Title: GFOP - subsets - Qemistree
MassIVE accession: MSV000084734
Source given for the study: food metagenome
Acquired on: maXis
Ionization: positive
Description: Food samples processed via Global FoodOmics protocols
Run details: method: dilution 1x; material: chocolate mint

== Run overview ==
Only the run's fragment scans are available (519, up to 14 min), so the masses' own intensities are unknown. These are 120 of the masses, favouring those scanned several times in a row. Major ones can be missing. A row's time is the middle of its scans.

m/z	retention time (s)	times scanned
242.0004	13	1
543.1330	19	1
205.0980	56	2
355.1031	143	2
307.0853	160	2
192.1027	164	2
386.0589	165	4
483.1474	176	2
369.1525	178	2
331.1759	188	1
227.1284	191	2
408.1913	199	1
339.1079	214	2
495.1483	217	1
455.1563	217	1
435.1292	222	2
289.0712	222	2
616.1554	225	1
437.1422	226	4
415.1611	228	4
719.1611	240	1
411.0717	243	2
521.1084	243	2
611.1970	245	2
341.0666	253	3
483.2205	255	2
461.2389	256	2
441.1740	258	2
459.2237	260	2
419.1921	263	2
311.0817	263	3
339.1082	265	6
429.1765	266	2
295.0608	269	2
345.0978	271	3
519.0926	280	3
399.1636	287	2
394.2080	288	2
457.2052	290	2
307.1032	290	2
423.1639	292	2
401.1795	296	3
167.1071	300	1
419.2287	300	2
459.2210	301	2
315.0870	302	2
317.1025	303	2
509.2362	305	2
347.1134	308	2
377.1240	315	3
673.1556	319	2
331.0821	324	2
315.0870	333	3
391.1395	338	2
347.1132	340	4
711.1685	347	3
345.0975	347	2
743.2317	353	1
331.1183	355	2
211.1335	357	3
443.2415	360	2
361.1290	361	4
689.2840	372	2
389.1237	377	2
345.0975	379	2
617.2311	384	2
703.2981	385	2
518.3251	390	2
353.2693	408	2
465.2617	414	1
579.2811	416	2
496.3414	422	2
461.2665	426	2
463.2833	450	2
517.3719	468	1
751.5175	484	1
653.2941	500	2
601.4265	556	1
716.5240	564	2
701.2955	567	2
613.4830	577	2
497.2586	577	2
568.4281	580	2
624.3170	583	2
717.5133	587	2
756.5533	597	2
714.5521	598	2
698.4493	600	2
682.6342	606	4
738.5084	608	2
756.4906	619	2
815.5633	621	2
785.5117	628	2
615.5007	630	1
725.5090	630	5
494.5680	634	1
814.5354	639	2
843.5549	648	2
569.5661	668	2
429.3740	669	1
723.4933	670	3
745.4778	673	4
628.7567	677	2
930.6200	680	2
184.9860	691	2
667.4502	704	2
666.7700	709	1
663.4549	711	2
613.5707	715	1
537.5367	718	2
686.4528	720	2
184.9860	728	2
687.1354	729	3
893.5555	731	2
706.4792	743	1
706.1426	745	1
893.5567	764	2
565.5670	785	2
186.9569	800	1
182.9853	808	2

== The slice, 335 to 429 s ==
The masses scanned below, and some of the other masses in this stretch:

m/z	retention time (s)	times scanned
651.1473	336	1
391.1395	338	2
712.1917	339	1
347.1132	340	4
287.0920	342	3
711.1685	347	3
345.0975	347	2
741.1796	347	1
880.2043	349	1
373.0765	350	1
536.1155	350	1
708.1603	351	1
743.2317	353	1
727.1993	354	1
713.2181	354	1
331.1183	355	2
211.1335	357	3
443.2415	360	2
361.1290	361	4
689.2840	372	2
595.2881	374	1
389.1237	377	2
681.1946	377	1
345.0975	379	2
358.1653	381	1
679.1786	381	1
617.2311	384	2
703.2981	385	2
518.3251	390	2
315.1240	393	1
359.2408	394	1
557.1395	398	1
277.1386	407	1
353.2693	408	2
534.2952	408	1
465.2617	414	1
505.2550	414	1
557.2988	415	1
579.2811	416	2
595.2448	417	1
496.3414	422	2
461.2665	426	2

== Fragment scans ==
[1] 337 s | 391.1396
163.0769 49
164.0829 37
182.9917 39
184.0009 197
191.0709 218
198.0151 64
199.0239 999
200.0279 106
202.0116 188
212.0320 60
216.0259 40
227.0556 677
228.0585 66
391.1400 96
Likely formula C20H22O8 ([M+H]+, ion C20H23O8+). (p = 0.95).
Peaks: 391.1400 precursor; 227.0556 C10H11O6+; 202.0116 C7H6O7+•; 199.0239 C8H7O6+; 191.0709 C11H11O3+; 184.0009 C7H4O6+•

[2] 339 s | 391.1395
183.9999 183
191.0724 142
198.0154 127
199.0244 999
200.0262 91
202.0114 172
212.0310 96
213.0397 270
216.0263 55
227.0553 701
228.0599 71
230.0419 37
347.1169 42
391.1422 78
Likely formula C20H22O8 ([M+H]+, ion C20H23O8+). (p = 0.95).
Peaks: 391.1422 precursor; 227.0553 C10H11O6+; 213.0397 C9H9O6+; 202.0114 C7H6O7+•; 199.0244 C8H7O6+; 183.9999 C7H4O6+•

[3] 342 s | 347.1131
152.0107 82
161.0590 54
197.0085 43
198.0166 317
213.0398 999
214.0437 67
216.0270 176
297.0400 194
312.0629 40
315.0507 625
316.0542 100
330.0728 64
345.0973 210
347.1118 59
Likely formula C18H18O7 ([M+H]+, ion C18H19O7+). (p = 0.98).
Peaks: 347.1118 precursor; 216.0270 C8H8O7+•; 213.0398 C9H9O6+; 198.0166 C8H6O6+•; 197.0085 C8H5O6+

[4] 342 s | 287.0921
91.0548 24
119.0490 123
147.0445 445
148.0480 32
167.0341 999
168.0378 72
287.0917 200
[M+H]+, C16H14O5, COc1cc(O)c2c(c1)OC(c1ccc(O)cc1)CC2=O, Sakuranetin [level 2]. Compound class: Flavonoids.
Peaks: 287.0917 precursor; 167.0341 C8H7O4+; 147.0445 C9H7O2+; 119.0490 C8H7O+; 91.0548 C7H7+ benzyl/tropylium

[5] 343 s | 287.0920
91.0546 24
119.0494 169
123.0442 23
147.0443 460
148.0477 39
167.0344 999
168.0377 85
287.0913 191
Sakuranetin, C16H14O5, [M+H]+, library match (level 2). SMILES COc1cc(O)c2c(c1)OC(c1ccc(O)cc1)CC2=O No standard was run, so an isomer is possible. (Phenylpropanoids and polyketides > Flavonoids).
Peaks: 287.0913 precursor; 167.0344 C8H7O4+; 147.0443 C9H7O2+; 123.0442 C7H7O2+; 119.0494 C8H7O+; 91.0546 C7H7+ benzyl/tropylium

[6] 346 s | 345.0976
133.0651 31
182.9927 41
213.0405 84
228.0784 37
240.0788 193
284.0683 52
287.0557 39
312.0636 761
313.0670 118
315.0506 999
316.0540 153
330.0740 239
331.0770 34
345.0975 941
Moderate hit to Nevadensin, COc1ccc(-c2cc(=O)c3c(O)c(OC)c(O)c(OC)c3o2)cc1; C18H16O7 as [M+H]+. The formula is firmer than the structure. Compound class: Phenylpropanoids and polyketides / Flavonoids.
Peaks: 345.0975 precursor; 330.0740 C17H14O7+•; 315.0506 C16H11O7+ (loss of C2H6); 312.0636 C17H12O6+•; 287.0557 C15H11O6+ (loss of C3H6O); 213.0405 C9H9O6+; 133.0651 C9H9O+

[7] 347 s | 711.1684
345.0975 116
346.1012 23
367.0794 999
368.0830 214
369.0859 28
Comes out with scan 6, and together they fit one molecule, C18H16O7, as [M+H]+ there and [2M+Na]+ here. The ion is then C36H32NaO14+.
Peaks: 367.0794 C18H16NaO7+; 345.0975 C18H17O7+

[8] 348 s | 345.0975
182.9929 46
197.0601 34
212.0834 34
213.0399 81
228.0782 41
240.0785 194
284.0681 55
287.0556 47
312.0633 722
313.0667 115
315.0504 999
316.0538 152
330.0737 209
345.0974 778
Formula C18H16O7, ion [M+H]+. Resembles Nevadensin (COc1ccc(-c2cc(=O)c3c(O)c(OC)c(O)c(OC)c3o2)cc1) but not peak for peak; possibly an isomer. Class: Flavonoids.
Peaks: 345.0974 precursor; 330.0737 C17H14O7+•; 315.0504 C16H11O7+ (loss of C2H6); 312.0633 C17H12O6+•; 287.0556 C15H11O6+ (loss of C3H6O); 213.0399 C9H9O6+; 197.0601 C13H9O2+

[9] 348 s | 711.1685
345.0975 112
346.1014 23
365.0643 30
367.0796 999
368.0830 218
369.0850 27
Appears at about the same time as scan 6, and the two masses fit one molecule, C18H16O7, as [M+H]+ there and [2M+Na]+ here. The ion is then C36H32NaO14+.
Peaks: 367.0796 C18H16NaO7+; 345.0975 C18H17O7+

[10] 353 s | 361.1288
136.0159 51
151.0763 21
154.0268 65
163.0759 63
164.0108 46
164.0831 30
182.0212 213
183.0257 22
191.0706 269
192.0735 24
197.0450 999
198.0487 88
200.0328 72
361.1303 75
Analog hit: a known compound | COc1ccc(C=CC(=O)c2ccc(OC)cc2OC)c(OC)c1 | [M+H]+ | delta +31.9898 | +O2. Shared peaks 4, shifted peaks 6. That gives C19H20O7 ([M+H]+). Reads as two more oxygens. The link is tentative.
Peaks: 361.1303 precursor; 197.0450 C9H9O5+; 191.0706 C11H11O3+; 182.0212 C8H6O5+•; 163.0759 C10H11O2+; 151.0763 C9H11O2+

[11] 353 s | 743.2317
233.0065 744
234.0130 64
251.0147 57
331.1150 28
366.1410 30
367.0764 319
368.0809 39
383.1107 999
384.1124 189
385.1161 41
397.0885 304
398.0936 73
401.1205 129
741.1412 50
Likely formula C19H20O7 ([2M+Na]+, ion C38H40NaO14+). This ion alone may not settle the call. (p = 0.92).
Peaks: 401.1205 C19H22NaO8+; 383.1107 C19H20NaO7+; 233.0065 C9H6NaO6+

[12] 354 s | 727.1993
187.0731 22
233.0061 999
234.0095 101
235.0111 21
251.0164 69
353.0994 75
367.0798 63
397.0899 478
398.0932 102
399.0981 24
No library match. No confident formula.

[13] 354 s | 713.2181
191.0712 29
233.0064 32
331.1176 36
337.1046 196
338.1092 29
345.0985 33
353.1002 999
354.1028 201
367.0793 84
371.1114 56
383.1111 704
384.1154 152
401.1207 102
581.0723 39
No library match. Ranked ion formulas (unconfirmed): C32H38N2NaO15+, score 0.21.

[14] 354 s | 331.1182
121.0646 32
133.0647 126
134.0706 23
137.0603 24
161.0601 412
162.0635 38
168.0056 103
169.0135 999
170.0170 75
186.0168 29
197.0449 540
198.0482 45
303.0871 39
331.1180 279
Likely formula C18H18O6 ([M+H]+, ion C18H19O6+). (p = 0.98). Likely class: Flavonoids.
Peaks: 331.1180 precursor; 197.0449 C9H9O5+; 169.0135 C7H5O5+; 168.0056 C7H4O5+•; 161.0601 C10H9O2+; 133.0647 C9H9O+

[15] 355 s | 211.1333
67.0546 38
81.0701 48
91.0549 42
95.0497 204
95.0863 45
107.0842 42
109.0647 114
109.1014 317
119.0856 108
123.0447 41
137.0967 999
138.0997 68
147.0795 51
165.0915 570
Likely formula C12H18O3 ([M+H]+, ion C12H19O3+). (p = 0.95).
Peaks: 165.0915 C10H13O2+ (loss of C2H6O); 137.0967 C9H13O+ (loss of C3H6O2); 123.0447 C7H7O2+ (loss of C5H12O); 119.0856 C9H11+ (loss of C3H8O3); 109.1014 C8H13+; 109.0647 C7H9O+; 95.0863 C7H11+; 95.0497 C6H7O+; 91.0549 C7H7+; 81.0701 C6H9+

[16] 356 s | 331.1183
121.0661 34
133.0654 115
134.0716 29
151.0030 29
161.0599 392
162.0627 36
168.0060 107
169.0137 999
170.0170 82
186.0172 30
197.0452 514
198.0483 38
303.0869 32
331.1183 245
Likely formula C18H18O6 ([M+H]+, ion C18H19O6+). (p = 0.98). Likely class: Flavonoids.
Peaks: 331.1183 precursor; 197.0452 C9H9O5+; 169.0137 C7H5O5+; 168.0060 C7H4O5+•; 161.0599 C10H9O2+; 133.0654 C9H9O+

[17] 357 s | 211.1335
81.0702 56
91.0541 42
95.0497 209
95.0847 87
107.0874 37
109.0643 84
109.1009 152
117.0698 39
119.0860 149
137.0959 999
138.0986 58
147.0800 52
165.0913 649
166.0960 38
Likely formula C12H18O3 ([M+H]+, ion C12H19O3+). (p = 0.95).
Peaks: 165.0913 C10H13O2+ (loss of C2H6O); 147.0800 C10H11O+; 137.0959 C9H13O+ (loss of C3H6O2); 119.0860 C9H11+ (loss of C3H8O3); 109.1009 C8H13+; 109.0643 C7H9O+; 95.0497 C6H7O+; 91.0541 C7H7+; 81.0702 C6H9+

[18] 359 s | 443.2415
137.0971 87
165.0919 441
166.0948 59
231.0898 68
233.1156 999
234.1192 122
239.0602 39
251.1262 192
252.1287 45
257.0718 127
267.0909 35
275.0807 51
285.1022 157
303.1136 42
Comes out with scan 15, and the two masses fit one molecule, C12H18O3, as [M+H]+ there and [2M+Na]+ here. Going by this scan only: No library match. No confident formula. Small ions: 165.0919 C10H13O2+, 137.0971 C9H13O+.

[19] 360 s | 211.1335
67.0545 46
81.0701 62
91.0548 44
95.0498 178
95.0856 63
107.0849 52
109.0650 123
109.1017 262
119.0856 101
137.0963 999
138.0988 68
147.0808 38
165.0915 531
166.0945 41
Likely formula C12H18O3 ([M+H]+, ion C12H19O3+). (p = 0.95).
Peaks: 165.0915 C10H13O2+ (loss of C2H6O); 137.0963 C9H13O+ (loss of C3H6O2); 119.0856 C9H11+ (loss of C3H8O3); 109.1017 C8H13+; 109.0650 C7H9O+; 107.0849 C8H11+; 95.0856 C7H11+; 95.0498 C6H7O+; 91.0548 C7H7+; 81.0701 C6H9+; 67.0545 C5H7+

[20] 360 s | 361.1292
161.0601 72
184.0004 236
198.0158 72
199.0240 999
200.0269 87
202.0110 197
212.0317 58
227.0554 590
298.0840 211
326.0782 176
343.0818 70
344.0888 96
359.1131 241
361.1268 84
Likely formula C19H20O7 ([M+H]+, ion C19H21O7+). (p = 0.95).
Peaks: 361.1268 precursor; 298.0840 C17H14O5+•; 227.0554 C10H11O6+; 202.0110 C7H6O7+•; 199.0240 C8H7O6+; 184.0004 C7H4O6+•; 161.0601 C10H9O2+

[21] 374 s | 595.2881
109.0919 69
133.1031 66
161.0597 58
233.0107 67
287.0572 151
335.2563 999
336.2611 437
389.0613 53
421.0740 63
Best ion formula, uncertain: C27H48O12P+. This ion alone may not settle the call.

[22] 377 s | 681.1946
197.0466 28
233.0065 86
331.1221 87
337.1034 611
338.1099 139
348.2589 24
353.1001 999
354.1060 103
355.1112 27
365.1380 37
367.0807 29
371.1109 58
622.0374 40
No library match. Ranked ion formulas (unconfirmed): C34H37N2O9S2+, score 0.15.

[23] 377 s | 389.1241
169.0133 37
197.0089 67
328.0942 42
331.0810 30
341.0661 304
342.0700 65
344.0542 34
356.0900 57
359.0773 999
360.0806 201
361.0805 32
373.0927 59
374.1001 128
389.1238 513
5-Demethylnobiletin, C20H20O8, [M+H]+, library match (level 2). SMILES COc1ccc(-c2cc(=O)c3c(O)c(OC)c(OC)c(OC)c3o2)cc1OC. Belongs to Phenylpropanoids and polyketides / Flavonoids.
Peaks: 389.1238 precursor; 374.1001 C19H18O8+•; 373.0927 C19H17O8+ (loss of CH4); 359.0773 C18H15O8+ (loss of C2H6); 341.0661 C18H13O7+; 331.0810 C17H15O7+ (loss of C3H6O); 197.0089 C8H5O6+; 169.0133 C7H5O5+

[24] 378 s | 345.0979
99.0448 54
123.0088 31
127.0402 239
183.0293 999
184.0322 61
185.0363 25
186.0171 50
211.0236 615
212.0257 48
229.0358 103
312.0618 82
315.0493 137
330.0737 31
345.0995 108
Likely formula C18H16O7 ([M+H]+, ion C18H17O7+). (p = 0.82).
Peaks: 345.0995 precursor; 229.0358 C9H9O7+; 211.0236 C9H7O6+; 183.0293 C8H7O5+; 127.0402 C6H7O3+; 99.0448 C5H7O2+

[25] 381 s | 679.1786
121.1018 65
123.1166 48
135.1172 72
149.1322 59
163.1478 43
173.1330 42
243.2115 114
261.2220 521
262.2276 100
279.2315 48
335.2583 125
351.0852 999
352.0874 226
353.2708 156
Ion formula C36H32NaO12+; adduct and structure open.

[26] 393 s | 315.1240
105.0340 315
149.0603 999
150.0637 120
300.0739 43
[M+H]+ of C18H18O5; probably Diethylene glycol dibenzoate, O=C(OCCOCCOC(=O)c1ccccc1)c1ccccc1 or a near isomer. (p = 0.89).
Peaks: 149.0603 C9H9O2+; 105.0340 C7H5O+
Candidates for C18H18O5 [M+H]+, with the chance of each: 42% Diethylene glycol dibenzoate, O=C(OCCOCCOC(=O)c1ccccc1)c1ccccc1; 58% something else

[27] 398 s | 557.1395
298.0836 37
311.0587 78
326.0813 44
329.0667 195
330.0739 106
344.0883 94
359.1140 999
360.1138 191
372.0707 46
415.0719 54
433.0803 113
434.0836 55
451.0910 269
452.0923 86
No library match. Ranked ion formulas (unconfirmed): C24H26N2NaO12+, score 0.14.

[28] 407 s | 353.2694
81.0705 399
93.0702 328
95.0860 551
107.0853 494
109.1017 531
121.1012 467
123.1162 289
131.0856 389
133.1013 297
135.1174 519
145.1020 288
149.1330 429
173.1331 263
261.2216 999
Lipid MG 18:3 (C21H36O4, [M+H]+); chains and positions are not fixed. (p = 0.93).
Peaks: 261.2216 C18H29O+ (loss of C3H8O3); 173.1331 C13H17+; 149.1330 C11H17+; 145.1020 C11H13+; 135.1174 C10H15+; 133.1013 C10H13+; 131.0856 C10H11+; 123.1162 C9H15+; 121.1012 C9H13+; 109.1017 C8H13+; 107.0853 C8H11+; 95.0860 C7H11+; 93.0702 C7H9+; 81.0705 C6H9+

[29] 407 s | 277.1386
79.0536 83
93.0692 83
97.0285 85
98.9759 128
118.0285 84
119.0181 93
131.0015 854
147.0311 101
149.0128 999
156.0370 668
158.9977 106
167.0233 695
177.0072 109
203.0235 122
Likely calcium adduct ion: CaC11H27NO2S+. (p = 0.58)

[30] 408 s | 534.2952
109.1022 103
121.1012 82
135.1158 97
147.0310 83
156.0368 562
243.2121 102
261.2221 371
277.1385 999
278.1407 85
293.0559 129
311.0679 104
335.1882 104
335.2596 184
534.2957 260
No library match. No confident formula. Small ions: 121.1012 C9H13+.

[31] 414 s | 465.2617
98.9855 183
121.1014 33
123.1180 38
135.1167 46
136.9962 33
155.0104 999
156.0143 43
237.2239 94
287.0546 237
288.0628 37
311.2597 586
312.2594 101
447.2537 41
Tentatively the lipid LPG 16:1 (C22H43O9P, [M+H-H2O]+). (p = 0.65).
Peaks: 447.2537 C22H40O7P+ (loss of H2O); 311.2597 C19H35O3+; 155.0104 C3H8O5P+; 135.1167 C10H15+

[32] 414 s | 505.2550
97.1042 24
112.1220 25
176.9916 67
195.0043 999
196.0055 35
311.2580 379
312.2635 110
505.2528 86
Likely formula C22H43O9P ([M+Na]+, ion C22H43NaO9P+). (p = 0.97). Likely class: Glycerophospholipids.
Peaks: 505.2528 precursor; 311.2580 C19H35O3+; 195.0043 C3H9NaO6P+

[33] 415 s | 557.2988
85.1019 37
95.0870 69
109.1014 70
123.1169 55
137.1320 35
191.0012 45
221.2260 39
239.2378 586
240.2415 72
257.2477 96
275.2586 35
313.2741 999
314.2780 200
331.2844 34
Tentatively the lipid SQMG 16:0 (C25H48O11S, [M+H]+). (p = 0.66).
Peaks: 313.2741 C19H37O3+; 257.2477 C16H33O2+; 239.2378 C16H31O+; 191.0012 C6H7O5S+; 123.1169 C9H15+; 109.1014 C8H13+

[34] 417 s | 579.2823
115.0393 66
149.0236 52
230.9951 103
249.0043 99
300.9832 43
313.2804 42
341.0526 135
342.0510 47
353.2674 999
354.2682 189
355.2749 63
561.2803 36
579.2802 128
Comes out with scan 33, and the two masses fit one molecule, C25H48O11S, as [M+H]+ there and [M+Na]+ here. Probably SQMG 16:0, C25H48O11S, as [M+Na]+. (p = 0.74).
Peaks: 579.2802 precursor; 353.2674 C19H38NaO4+; 341.0526 C9H18NaO10S+; 149.0236 C8H5O3+; 115.0393 C5H7O3+

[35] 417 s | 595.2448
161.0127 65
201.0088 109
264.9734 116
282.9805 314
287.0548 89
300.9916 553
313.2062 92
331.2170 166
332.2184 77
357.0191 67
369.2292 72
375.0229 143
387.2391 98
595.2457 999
Tentatively the lipid LPG 22:6 (C28H45O9P, [M+K]+). This ion alone may not settle the call. (p = 0.51).
Peaks: 595.2457 precursor; 369.2292 C20H33O6+; 287.0548 C15H11O6+; 201.0088 C6H11KO3P+

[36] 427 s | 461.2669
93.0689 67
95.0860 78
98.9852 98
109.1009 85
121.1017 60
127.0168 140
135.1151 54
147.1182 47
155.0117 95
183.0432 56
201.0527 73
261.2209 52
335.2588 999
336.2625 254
[M+H]+ of C23H41O7P; a weak lead is CCC=CCC=CCC=CCCCCCCCC(=O)OCC(O)COP(=O)(O)OCC or something close to it. (p = 0.52). Likely class: Glycerophospholipids. This scan alone may not settle the call.
Peaks: 335.2588 C21H35O3+; 261.2209 C18H29O+; 201.0527 C5H14O6P+; 155.0117 C3H8O5P+; 147.1182 C11H15+; 127.0168 C2H8O4P+; 121.1017 C9H13+; 109.1009 C8H13+; 98.9852 H4O4P+; 95.0860 C7H11+
Candidates for C23H41O7P [M+H]+, with the chance of each: 39% CCC=CCC=CCC=CCCCCCCCC(=O)OCC(O)COP(=O)(O)OCC; 3% CCC=CCC=CCC=CCCCCCCCC(=O)OC(CO)COP(=O)(O)OCC (in silico); 58% something else

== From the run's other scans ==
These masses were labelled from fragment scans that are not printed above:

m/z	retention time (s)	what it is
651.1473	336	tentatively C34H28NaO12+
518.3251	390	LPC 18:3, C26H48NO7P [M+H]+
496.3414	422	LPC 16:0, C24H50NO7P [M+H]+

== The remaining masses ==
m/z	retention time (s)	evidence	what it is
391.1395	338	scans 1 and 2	probably C20H22O8 [M+H]+
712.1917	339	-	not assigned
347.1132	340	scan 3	probably C18H18O7 [M+H]+
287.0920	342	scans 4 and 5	putatively Sakuranetin, C16H14O5 [M+H]+
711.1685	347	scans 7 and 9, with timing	probably [2M+Na]+ of the molecule that gives 345.0975 (tentatively Nevadensin or an isomer)
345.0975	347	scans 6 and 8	tentatively Nevadensin or an isomer, C18H16O7 [M+H]+
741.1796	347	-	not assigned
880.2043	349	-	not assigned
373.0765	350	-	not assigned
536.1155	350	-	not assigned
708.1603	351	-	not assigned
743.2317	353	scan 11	probably C19H20O7 [2M+Na]+
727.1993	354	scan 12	not assigned
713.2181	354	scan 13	not assigned
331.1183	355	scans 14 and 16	probably C18H18O6 [M+H]+
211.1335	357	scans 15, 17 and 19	probably C12H18O3 [M+H]+
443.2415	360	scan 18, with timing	probably [2M+Na]+ of the molecule that gives 211.1335 (C12H18O3)
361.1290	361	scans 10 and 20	probably C19H20O7 [M+H]+
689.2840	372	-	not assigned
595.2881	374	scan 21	tentatively C27H48O12P+
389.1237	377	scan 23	putatively 5-Demethylnobiletin, C20H20O8 [M+H]+
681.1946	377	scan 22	not assigned
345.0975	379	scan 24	probably C18H16O7 [M+H]+
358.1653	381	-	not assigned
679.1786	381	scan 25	probably C36H32NaO12+
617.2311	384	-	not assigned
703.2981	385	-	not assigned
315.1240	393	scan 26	likely Diethylene glycol dibenzoate or an isomer, C18H18O5 [M+H]+, usually a lab contaminant
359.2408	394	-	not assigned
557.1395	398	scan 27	not assigned
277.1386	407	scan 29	probably a calcium adduct ion
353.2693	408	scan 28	MG 18:3, C21H36O4 [M+H]+
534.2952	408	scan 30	not assigned
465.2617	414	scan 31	tentatively LPG 16:1, C22H43O9P [M+H-H2O]+
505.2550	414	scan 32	probably C22H43O9P [M+Na]+
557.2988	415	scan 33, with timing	probably [M+H]+ of the molecule that gives 579.2811 (likely SQMG 16:0)
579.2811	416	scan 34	likely SQMG 16:0, C25H48O11S [M+Na]+
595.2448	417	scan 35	tentatively LPG 22:6, C28H45O9P [M+K]+
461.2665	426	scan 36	tentatively CCC=CCC=CCC=CCCCCCCCC(=O)OCC(O)COP(=O)(O)OCC or an isomer, C23H41O7P [M+H]+

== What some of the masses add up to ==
- At 347 s, 2 masses probably come from one molecule, tentatively Nevadensin or an isomer (C18H16O7): 345.0975 [M+H]+ and 711.1685 [2M+Na]+.
- At 357 s, 2 masses probably come from one molecule, C12H18O3: 211.1335 [M+H]+ and 443.2415 [2M+Na]+.
- At 416 s, 2 masses probably come from one molecule, likely SQMG 16:0 (C25H48O11S): 579.2811 [M+Na]+ and 557.2988 [M+H]+.